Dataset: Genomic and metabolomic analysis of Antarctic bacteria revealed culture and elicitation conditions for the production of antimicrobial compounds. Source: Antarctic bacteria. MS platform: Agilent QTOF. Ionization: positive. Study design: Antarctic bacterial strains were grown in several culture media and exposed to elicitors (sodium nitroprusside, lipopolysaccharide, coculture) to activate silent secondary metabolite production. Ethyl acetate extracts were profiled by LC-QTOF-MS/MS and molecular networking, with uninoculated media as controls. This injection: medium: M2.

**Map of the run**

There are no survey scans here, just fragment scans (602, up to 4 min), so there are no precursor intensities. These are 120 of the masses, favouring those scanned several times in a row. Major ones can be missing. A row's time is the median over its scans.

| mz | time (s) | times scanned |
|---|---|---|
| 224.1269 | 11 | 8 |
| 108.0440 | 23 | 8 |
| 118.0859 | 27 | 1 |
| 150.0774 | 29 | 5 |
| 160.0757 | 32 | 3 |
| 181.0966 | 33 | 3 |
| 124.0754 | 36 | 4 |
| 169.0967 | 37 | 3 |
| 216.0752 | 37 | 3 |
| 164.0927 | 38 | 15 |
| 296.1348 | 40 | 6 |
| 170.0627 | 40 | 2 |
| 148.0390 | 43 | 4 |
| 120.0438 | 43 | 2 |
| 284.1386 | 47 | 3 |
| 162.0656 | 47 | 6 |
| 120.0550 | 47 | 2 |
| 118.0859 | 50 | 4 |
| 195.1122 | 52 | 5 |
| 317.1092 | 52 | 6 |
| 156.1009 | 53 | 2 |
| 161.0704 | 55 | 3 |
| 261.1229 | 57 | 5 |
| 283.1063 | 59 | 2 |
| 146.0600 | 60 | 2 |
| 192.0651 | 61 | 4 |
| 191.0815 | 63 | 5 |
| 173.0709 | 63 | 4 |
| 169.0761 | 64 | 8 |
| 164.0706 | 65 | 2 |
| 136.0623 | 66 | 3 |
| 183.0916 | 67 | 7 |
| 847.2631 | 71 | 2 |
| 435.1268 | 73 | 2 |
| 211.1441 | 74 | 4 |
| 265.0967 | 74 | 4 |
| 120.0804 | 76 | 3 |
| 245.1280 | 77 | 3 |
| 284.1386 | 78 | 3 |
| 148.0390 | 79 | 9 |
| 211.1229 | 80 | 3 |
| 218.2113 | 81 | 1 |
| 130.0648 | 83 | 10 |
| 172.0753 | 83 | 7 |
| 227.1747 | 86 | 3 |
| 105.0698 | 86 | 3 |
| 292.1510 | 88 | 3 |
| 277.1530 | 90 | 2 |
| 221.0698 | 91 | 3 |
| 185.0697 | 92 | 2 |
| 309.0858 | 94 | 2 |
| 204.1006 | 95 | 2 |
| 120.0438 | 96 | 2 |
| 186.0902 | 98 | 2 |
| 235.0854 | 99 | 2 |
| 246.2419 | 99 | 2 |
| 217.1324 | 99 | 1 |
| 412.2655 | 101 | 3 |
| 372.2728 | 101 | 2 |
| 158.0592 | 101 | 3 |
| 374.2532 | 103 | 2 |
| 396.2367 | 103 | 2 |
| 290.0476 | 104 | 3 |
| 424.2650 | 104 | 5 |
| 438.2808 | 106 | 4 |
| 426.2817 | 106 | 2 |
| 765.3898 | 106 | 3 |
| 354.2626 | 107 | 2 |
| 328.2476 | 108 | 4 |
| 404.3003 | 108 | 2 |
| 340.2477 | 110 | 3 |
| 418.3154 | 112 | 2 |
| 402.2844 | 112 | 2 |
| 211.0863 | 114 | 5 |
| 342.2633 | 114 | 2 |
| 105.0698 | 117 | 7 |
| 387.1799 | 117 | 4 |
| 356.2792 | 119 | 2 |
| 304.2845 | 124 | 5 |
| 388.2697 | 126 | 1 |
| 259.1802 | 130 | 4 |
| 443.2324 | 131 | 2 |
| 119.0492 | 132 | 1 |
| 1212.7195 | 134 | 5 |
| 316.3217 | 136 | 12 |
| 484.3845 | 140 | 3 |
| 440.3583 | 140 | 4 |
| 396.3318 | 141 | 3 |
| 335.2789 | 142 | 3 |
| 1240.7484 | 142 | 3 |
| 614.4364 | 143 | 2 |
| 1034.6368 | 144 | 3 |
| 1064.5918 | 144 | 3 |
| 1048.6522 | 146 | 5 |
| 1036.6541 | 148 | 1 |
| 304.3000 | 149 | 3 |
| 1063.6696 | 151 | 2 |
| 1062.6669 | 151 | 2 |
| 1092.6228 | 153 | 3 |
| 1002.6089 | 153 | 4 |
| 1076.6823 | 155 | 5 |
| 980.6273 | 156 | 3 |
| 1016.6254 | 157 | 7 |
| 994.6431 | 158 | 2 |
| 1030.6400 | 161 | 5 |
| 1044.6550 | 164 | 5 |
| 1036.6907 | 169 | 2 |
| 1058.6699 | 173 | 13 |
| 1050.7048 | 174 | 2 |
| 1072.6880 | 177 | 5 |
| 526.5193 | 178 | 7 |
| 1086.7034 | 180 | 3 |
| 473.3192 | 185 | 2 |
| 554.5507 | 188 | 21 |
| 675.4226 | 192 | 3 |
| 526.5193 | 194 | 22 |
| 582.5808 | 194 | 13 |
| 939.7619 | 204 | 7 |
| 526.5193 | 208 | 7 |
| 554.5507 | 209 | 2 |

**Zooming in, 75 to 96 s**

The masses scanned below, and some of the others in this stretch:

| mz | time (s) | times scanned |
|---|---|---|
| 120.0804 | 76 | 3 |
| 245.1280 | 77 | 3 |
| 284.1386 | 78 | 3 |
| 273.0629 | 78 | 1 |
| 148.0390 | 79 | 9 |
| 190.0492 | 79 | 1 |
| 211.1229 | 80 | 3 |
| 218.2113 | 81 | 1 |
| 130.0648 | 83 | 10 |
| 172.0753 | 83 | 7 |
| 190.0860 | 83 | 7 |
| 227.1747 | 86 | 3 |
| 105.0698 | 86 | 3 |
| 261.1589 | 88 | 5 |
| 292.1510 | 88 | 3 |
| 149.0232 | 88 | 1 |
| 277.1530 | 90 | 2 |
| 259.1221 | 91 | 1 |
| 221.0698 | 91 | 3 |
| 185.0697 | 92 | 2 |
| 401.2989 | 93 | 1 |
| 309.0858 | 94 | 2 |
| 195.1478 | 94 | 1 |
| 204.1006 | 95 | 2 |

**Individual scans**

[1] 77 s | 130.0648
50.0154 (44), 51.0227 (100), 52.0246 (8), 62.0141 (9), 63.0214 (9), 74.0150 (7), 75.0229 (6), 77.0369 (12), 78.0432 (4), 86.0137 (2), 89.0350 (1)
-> C9H7N, seen as [M+H]+. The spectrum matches Quinoline, c1ccc2ncccc2c1 (MSI level 2). Compound class: Organoheterocyclic compounds > Quinolines and derivatives.
Annotated peaks:
- 51.0227: C4H3+ (C5H5N lost)
- 63.0214: C5H3+ (C4H5N lost)
- 77.0369: C6H5+ phenyl

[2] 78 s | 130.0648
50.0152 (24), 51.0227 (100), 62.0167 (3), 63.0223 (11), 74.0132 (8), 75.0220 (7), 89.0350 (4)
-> Quinoline, C9H7N, [M+H]+, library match (level 2). SMILES c1ccc2ncccc2c1. Compound class: Organoheterocyclic compounds / Quinolines and derivatives.
Annotated peaks:
- 51.0227: C4H3+ (C5H5N lost)
- 63.0223: C5H3+ (C4H5N lost)

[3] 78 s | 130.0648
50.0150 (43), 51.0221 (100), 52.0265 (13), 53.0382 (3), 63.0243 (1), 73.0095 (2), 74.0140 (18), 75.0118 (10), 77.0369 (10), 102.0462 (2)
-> C9H7N, seen as [M+H]+. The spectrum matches Quinoline, c1ccc2ncccc2c1 (MSI level 2).
Annotated peaks:
- 51.0221: C4H3+ (C5H5N lost)
- 63.0243: C5H3+ (C4H5N lost)
- 77.0369: C6H5+ phenyl

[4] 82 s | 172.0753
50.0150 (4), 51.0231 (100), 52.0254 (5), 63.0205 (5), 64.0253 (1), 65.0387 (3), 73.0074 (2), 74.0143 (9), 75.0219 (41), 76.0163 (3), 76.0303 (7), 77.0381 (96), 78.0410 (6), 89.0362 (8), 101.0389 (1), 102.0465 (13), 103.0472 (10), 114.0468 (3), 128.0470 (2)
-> Composition C11H10NO+; not identified further. Confidence 1.00.
Annotated peaks:
- 51.0231: C4H3+
- 77.0381: C6H5+ (C5H5NO lost)

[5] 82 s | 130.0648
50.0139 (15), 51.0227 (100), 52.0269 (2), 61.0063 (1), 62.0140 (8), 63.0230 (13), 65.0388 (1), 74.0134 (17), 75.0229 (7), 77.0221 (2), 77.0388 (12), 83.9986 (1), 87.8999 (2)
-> [M+H]+ of Quinoline (C9H7N); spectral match. c1ccc2ncccc2c1.
Annotated peaks:
- 51.0227: C4H3+ (C5H5N lost)
- 63.0230: C5H3+ (C4H5N lost)
- 77.0388: C6H5+ phenyl

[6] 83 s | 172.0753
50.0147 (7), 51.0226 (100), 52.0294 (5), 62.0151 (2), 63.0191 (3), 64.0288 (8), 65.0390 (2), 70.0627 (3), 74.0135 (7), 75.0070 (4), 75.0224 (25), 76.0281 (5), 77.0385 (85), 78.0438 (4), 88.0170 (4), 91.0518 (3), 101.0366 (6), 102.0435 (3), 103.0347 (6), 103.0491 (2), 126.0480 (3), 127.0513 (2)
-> Composition C11H10NO+; not identified further. Confidence 1.00.
Annotated peaks:
- 51.0226: C4H3+
- 77.0385: C6H5+ (C5H5NO lost)
- 101.0366: C8H5+ (C3H5NO lost)

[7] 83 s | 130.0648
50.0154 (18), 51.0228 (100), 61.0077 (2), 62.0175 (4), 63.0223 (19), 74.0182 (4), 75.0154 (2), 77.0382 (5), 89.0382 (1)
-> [M+H]+ of Quinoline (C9H7N); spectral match. c12ccccc1nccc2.
Annotated peaks:
- 51.0228: C4H3+ (C5H5N lost)
- 63.0223: C5H3+ (C4H5N lost)
- 77.0382: C6H5+ phenyl

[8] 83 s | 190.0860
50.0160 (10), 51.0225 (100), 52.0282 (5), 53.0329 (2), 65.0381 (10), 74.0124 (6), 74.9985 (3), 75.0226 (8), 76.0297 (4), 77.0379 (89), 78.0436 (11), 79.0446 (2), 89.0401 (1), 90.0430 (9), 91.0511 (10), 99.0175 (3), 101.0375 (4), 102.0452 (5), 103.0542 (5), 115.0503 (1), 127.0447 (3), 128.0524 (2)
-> Best ion formula, uncertain: C11H12NO2+. Confidence 0.69.
Annotated peaks:
- 51.0225: C4H3+
- 65.0381: C5H5+
- 77.0379: C6H5+
- 101.0375: C8H5+ (C3H7NO2 lost)
- 103.0542: C8H7+ (C3H5NO2 lost)

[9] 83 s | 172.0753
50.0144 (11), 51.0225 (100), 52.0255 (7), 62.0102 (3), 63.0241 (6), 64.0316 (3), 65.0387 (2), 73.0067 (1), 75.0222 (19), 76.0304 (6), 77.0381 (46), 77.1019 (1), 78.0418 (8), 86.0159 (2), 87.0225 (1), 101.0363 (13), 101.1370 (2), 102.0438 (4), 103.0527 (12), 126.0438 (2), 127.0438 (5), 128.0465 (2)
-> Composition C11H10NO+; not identified further. Confidence 1.00.
Annotated peaks:
- 51.0225: C4H3+
- 63.0241: C5H3+
- 77.0381: C6H5+ (C5H5NO lost)
- 103.0527: C8H7+ (C3H3NO lost)

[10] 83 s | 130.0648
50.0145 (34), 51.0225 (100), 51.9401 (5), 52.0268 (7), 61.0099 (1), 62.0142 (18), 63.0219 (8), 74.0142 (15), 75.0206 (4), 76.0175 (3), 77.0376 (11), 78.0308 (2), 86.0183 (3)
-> [M+H]+, C9H7N, c1ccc2ncccc2c1, Quinoline [level 2].
Annotated peaks:
- 51.0225: C4H3+ (C5H5N lost)
- 63.0219: C5H3+ (C4H5N lost)
- 77.0376: C6H5+ phenyl

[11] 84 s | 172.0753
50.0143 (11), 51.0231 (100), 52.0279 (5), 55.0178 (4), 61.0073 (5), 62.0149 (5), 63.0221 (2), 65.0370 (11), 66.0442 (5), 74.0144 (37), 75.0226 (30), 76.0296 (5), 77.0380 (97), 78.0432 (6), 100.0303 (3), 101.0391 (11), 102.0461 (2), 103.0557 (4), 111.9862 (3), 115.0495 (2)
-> Composition C11H10NO+; not identified further. Confidence 1.00.
Annotated peaks:
- 51.0231: C4H3+
- 55.0178: C3H3O+
- 65.0370: C5H5+
- 77.0380: C6H5+ (C5H5NO lost)
- 101.0391: C8H5+ (C3H5NO lost)

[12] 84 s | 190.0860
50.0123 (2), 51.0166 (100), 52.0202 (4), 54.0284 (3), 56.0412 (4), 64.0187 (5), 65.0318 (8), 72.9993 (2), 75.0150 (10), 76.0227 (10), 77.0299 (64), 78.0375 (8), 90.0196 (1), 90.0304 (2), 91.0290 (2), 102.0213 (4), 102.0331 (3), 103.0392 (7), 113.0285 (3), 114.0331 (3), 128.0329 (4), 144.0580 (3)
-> Composition C11H12NO2+; not identified further. This scan alone may not settle the call. Much of the strong signal is not assigned to this ion.

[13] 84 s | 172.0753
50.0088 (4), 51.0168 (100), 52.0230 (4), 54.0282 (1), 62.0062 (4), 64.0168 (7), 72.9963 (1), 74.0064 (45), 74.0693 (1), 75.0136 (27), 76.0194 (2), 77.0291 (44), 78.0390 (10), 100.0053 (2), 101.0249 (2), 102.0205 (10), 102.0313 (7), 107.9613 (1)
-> Composition C11H10NO+; not identified further. This scan alone may not settle the call. Much of the strong signal is not assigned to this ion.

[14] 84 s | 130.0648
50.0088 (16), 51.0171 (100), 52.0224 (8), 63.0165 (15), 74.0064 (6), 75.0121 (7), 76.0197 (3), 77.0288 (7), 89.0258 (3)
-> Best ion formula, uncertain: C9H8N+. Much of the strong signal is not assigned to this ion.

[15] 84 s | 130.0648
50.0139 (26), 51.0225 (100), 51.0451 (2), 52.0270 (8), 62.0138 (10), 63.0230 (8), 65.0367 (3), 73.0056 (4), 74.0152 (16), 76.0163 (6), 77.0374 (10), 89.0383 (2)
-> Neutral formula C9H7N ([M+H]+); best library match Quinoline, SMILES c1ccc2ncccc2c1. Compound class: Organoheterocyclic compounds / Quinolines and derivatives.
Annotated peaks:
- 51.0225: C4H3+ (C5H5N lost)
- 63.0230: C5H3+ (C4H5N lost)
- 77.0374: C6H5+ phenyl

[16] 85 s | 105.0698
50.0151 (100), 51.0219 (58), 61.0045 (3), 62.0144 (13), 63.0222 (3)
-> Composition C8H9+; not identified further. Confidence 1.00.
Annotated peaks:
- 51.0219: C4H3+ (C4H6 lost)

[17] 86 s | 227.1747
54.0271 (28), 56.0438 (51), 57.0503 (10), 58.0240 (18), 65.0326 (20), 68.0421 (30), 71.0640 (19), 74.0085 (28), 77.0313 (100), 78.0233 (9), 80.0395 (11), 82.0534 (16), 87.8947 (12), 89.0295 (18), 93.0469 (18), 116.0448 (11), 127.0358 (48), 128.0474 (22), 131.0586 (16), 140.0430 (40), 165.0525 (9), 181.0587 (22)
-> Best ion formula, uncertain: C12H23N2O2+. This scan alone may not settle the call. Much of the strong signal is not assigned to this ion.

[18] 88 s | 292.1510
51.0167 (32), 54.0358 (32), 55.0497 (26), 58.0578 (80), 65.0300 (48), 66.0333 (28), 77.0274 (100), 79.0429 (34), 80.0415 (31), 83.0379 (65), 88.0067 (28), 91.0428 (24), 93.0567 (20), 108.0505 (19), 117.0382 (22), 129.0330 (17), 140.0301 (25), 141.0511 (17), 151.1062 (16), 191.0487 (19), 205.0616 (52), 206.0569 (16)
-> Best ion formula, uncertain: C16H22NO4+. This scan alone may not settle the call. Much of the strong signal is not assigned to this ion.

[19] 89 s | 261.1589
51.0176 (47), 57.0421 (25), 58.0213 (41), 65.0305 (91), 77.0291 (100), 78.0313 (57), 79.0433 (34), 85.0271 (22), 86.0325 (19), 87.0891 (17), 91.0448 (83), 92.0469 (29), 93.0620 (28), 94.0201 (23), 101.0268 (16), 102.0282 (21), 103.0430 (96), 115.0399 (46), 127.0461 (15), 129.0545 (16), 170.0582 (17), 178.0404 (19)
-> Best ion formula, uncertain: C15H21N2O2+. This scan alone may not settle the call. Much of the strong signal is not assigned to this ion.

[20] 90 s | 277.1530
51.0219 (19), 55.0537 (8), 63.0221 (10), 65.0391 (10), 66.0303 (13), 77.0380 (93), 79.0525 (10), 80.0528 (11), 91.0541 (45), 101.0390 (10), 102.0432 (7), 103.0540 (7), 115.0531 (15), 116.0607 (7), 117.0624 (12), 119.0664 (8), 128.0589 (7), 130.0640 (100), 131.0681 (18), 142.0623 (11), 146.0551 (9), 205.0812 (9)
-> Candidate ion formulas, none certain: C15H21N2O3+, score 0.56. If right, neutral C15H20N2O3, [M+H]+. If C15H21N2O3+: fragments: 130.0640 C9H8N+, 115.0531 C9H7+, 103.0540 C8H7+, 101.0390 C8H5+, 91.0541 C7H7+, 79.0525 C6H7+, 77.0380 C6H5+, 65.0391 C5H5+, 63.0221 C5H3+, 55.0537 C4H7+, 51.0219 C4H3+. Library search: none. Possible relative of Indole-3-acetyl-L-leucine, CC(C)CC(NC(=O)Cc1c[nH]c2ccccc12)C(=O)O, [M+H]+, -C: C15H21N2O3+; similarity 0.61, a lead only.

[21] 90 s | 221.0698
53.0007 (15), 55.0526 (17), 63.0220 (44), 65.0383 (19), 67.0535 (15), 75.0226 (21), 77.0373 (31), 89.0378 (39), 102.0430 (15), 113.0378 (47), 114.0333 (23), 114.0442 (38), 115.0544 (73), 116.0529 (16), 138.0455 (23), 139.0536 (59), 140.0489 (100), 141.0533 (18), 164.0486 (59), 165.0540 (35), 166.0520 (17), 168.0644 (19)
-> C14H9N2O+; most likely C14H8N2O as [M+H]+. No structure assigned. Confidence 0.91.
Annotated peaks:
- 53.0007: C3HO+
- 63.0220: C5H3+
- 77.0373: C6H5+
- 89.0378: C7H5+
- 113.0378: C9H5+
- 139.0536: C11H7+ (C3H2N2O lost)
- 140.0489: C10H6N+ (C4H3NO lost)
Structure candidates for C14H8N2O [M+H]+, most likely first:
- Canthin-6-one, O=c1ccc2nccc3c4ccccc4n1c23: 19%
- 1,9-Pyrazoloanthrone, O=C1c2ccccc2-c2n[nH]c3cccc1c23: 5%
- pyrrolo[1,2-a]perimidin-10-one, O=C1C=CC2=Nc3cccc4cccc(c34)N12: 4%
- not listed: 72%

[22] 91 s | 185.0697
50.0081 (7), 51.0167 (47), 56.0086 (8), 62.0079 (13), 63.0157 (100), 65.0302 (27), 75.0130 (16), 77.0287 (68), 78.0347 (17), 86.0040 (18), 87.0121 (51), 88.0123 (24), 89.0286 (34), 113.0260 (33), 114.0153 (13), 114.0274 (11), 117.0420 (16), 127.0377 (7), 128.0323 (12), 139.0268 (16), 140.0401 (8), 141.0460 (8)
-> Composition C11H9N2O+; not identified further. This scan alone may not settle the call. Much of the strong signal is not assigned to this ion.

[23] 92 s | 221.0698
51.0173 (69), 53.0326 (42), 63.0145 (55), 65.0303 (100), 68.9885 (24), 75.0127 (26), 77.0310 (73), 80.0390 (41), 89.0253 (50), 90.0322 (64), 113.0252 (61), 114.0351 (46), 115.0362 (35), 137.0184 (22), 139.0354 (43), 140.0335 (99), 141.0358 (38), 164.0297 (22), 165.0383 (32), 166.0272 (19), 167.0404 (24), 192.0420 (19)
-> Composition C14H9N2O+; not identified further. This scan alone may not settle the call. Much of the strong signal is not assigned to this ion.

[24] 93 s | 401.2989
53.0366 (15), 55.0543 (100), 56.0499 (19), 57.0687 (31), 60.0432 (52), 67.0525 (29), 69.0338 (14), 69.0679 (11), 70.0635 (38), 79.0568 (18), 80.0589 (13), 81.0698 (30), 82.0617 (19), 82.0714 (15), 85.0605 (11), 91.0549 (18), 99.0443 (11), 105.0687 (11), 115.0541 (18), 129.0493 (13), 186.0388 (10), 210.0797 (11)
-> Small ions: 115.0541 C9H7+, 81.0698 C6H9+, 70.0635 C4H8N+, 60.0432 C2H6NO+, 57.0687 C4H9+, 56.0499 C3H6N+, 55.0543 C4H7+. Commonly read as 70.0635 (proline immonium), though other structures fit. Candidate ion formulas, none certain: C21H41N2O5+, score 0.41. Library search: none.

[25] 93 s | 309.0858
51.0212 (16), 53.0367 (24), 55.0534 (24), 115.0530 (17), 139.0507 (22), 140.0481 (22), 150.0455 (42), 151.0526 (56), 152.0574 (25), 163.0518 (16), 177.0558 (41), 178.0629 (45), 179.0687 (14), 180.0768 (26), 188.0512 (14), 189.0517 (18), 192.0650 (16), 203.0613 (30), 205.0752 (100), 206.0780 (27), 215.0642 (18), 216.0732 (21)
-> C17H13N2O4+; most likely C17H12N2O4 as [M+H]+. No structure assigned. Confidence 0.93.
Annotated peaks:
- 51.0212: C4H3+
- 115.0530: C9H7+
- 139.0507: C6H7N2O2+
- 140.0481: C10H6N+
- 151.0526: C12H7+
- 177.0558: C10H9O3+
- 178.0629: C13H8N+
- 205.0752: C14H9N2+
Structure candidates for C17H12N2O4 [M+H]+, most likely first:
- Flazin, O=C(O)c1cc2c([nH]c3ccccc32)c(-c2ccc(CO)o2)n1: 36%
- O=C(O)C(=Cc1c[nH]c2ncccc12)c1ccc2c(c1)OCO2: 4%
- not listed: 60%

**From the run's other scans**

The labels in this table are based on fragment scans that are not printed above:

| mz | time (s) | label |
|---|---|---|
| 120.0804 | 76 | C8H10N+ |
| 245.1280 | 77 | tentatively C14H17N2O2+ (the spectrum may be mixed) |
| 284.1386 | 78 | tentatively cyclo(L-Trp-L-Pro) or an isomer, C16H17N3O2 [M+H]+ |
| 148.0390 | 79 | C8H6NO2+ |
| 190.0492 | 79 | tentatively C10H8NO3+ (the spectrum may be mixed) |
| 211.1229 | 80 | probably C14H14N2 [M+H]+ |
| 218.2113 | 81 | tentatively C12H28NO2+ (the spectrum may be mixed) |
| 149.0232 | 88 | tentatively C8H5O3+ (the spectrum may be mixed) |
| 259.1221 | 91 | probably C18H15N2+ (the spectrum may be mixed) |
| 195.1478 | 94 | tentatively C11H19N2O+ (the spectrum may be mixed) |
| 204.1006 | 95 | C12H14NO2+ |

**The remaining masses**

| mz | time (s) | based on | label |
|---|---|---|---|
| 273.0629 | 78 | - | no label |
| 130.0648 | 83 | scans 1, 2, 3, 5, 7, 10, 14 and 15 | putatively Quinoline, C9H7N [M+H]+ |
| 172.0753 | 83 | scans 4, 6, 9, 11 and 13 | C11H10NO+ |
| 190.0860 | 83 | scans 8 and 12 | tentatively C11H12NO2+ |
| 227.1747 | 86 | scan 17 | tentatively C12H23N2O2+ (the spectrum may be mixed) |
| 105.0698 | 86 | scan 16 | C8H9+ |
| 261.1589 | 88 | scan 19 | tentatively C15H21N2O2+ (the spectrum may be mixed) |
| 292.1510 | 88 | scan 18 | tentatively C16H22NO4+ (the spectrum may be mixed) |
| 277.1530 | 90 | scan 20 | no label |
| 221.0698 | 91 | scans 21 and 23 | probably C14H8N2O [M+H]+ |
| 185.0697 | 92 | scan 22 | probably C11H9N2O+ (the spectrum may be mixed) |
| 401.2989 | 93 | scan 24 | no label |
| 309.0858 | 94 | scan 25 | probably C17H12N2O4 [M+H]+ |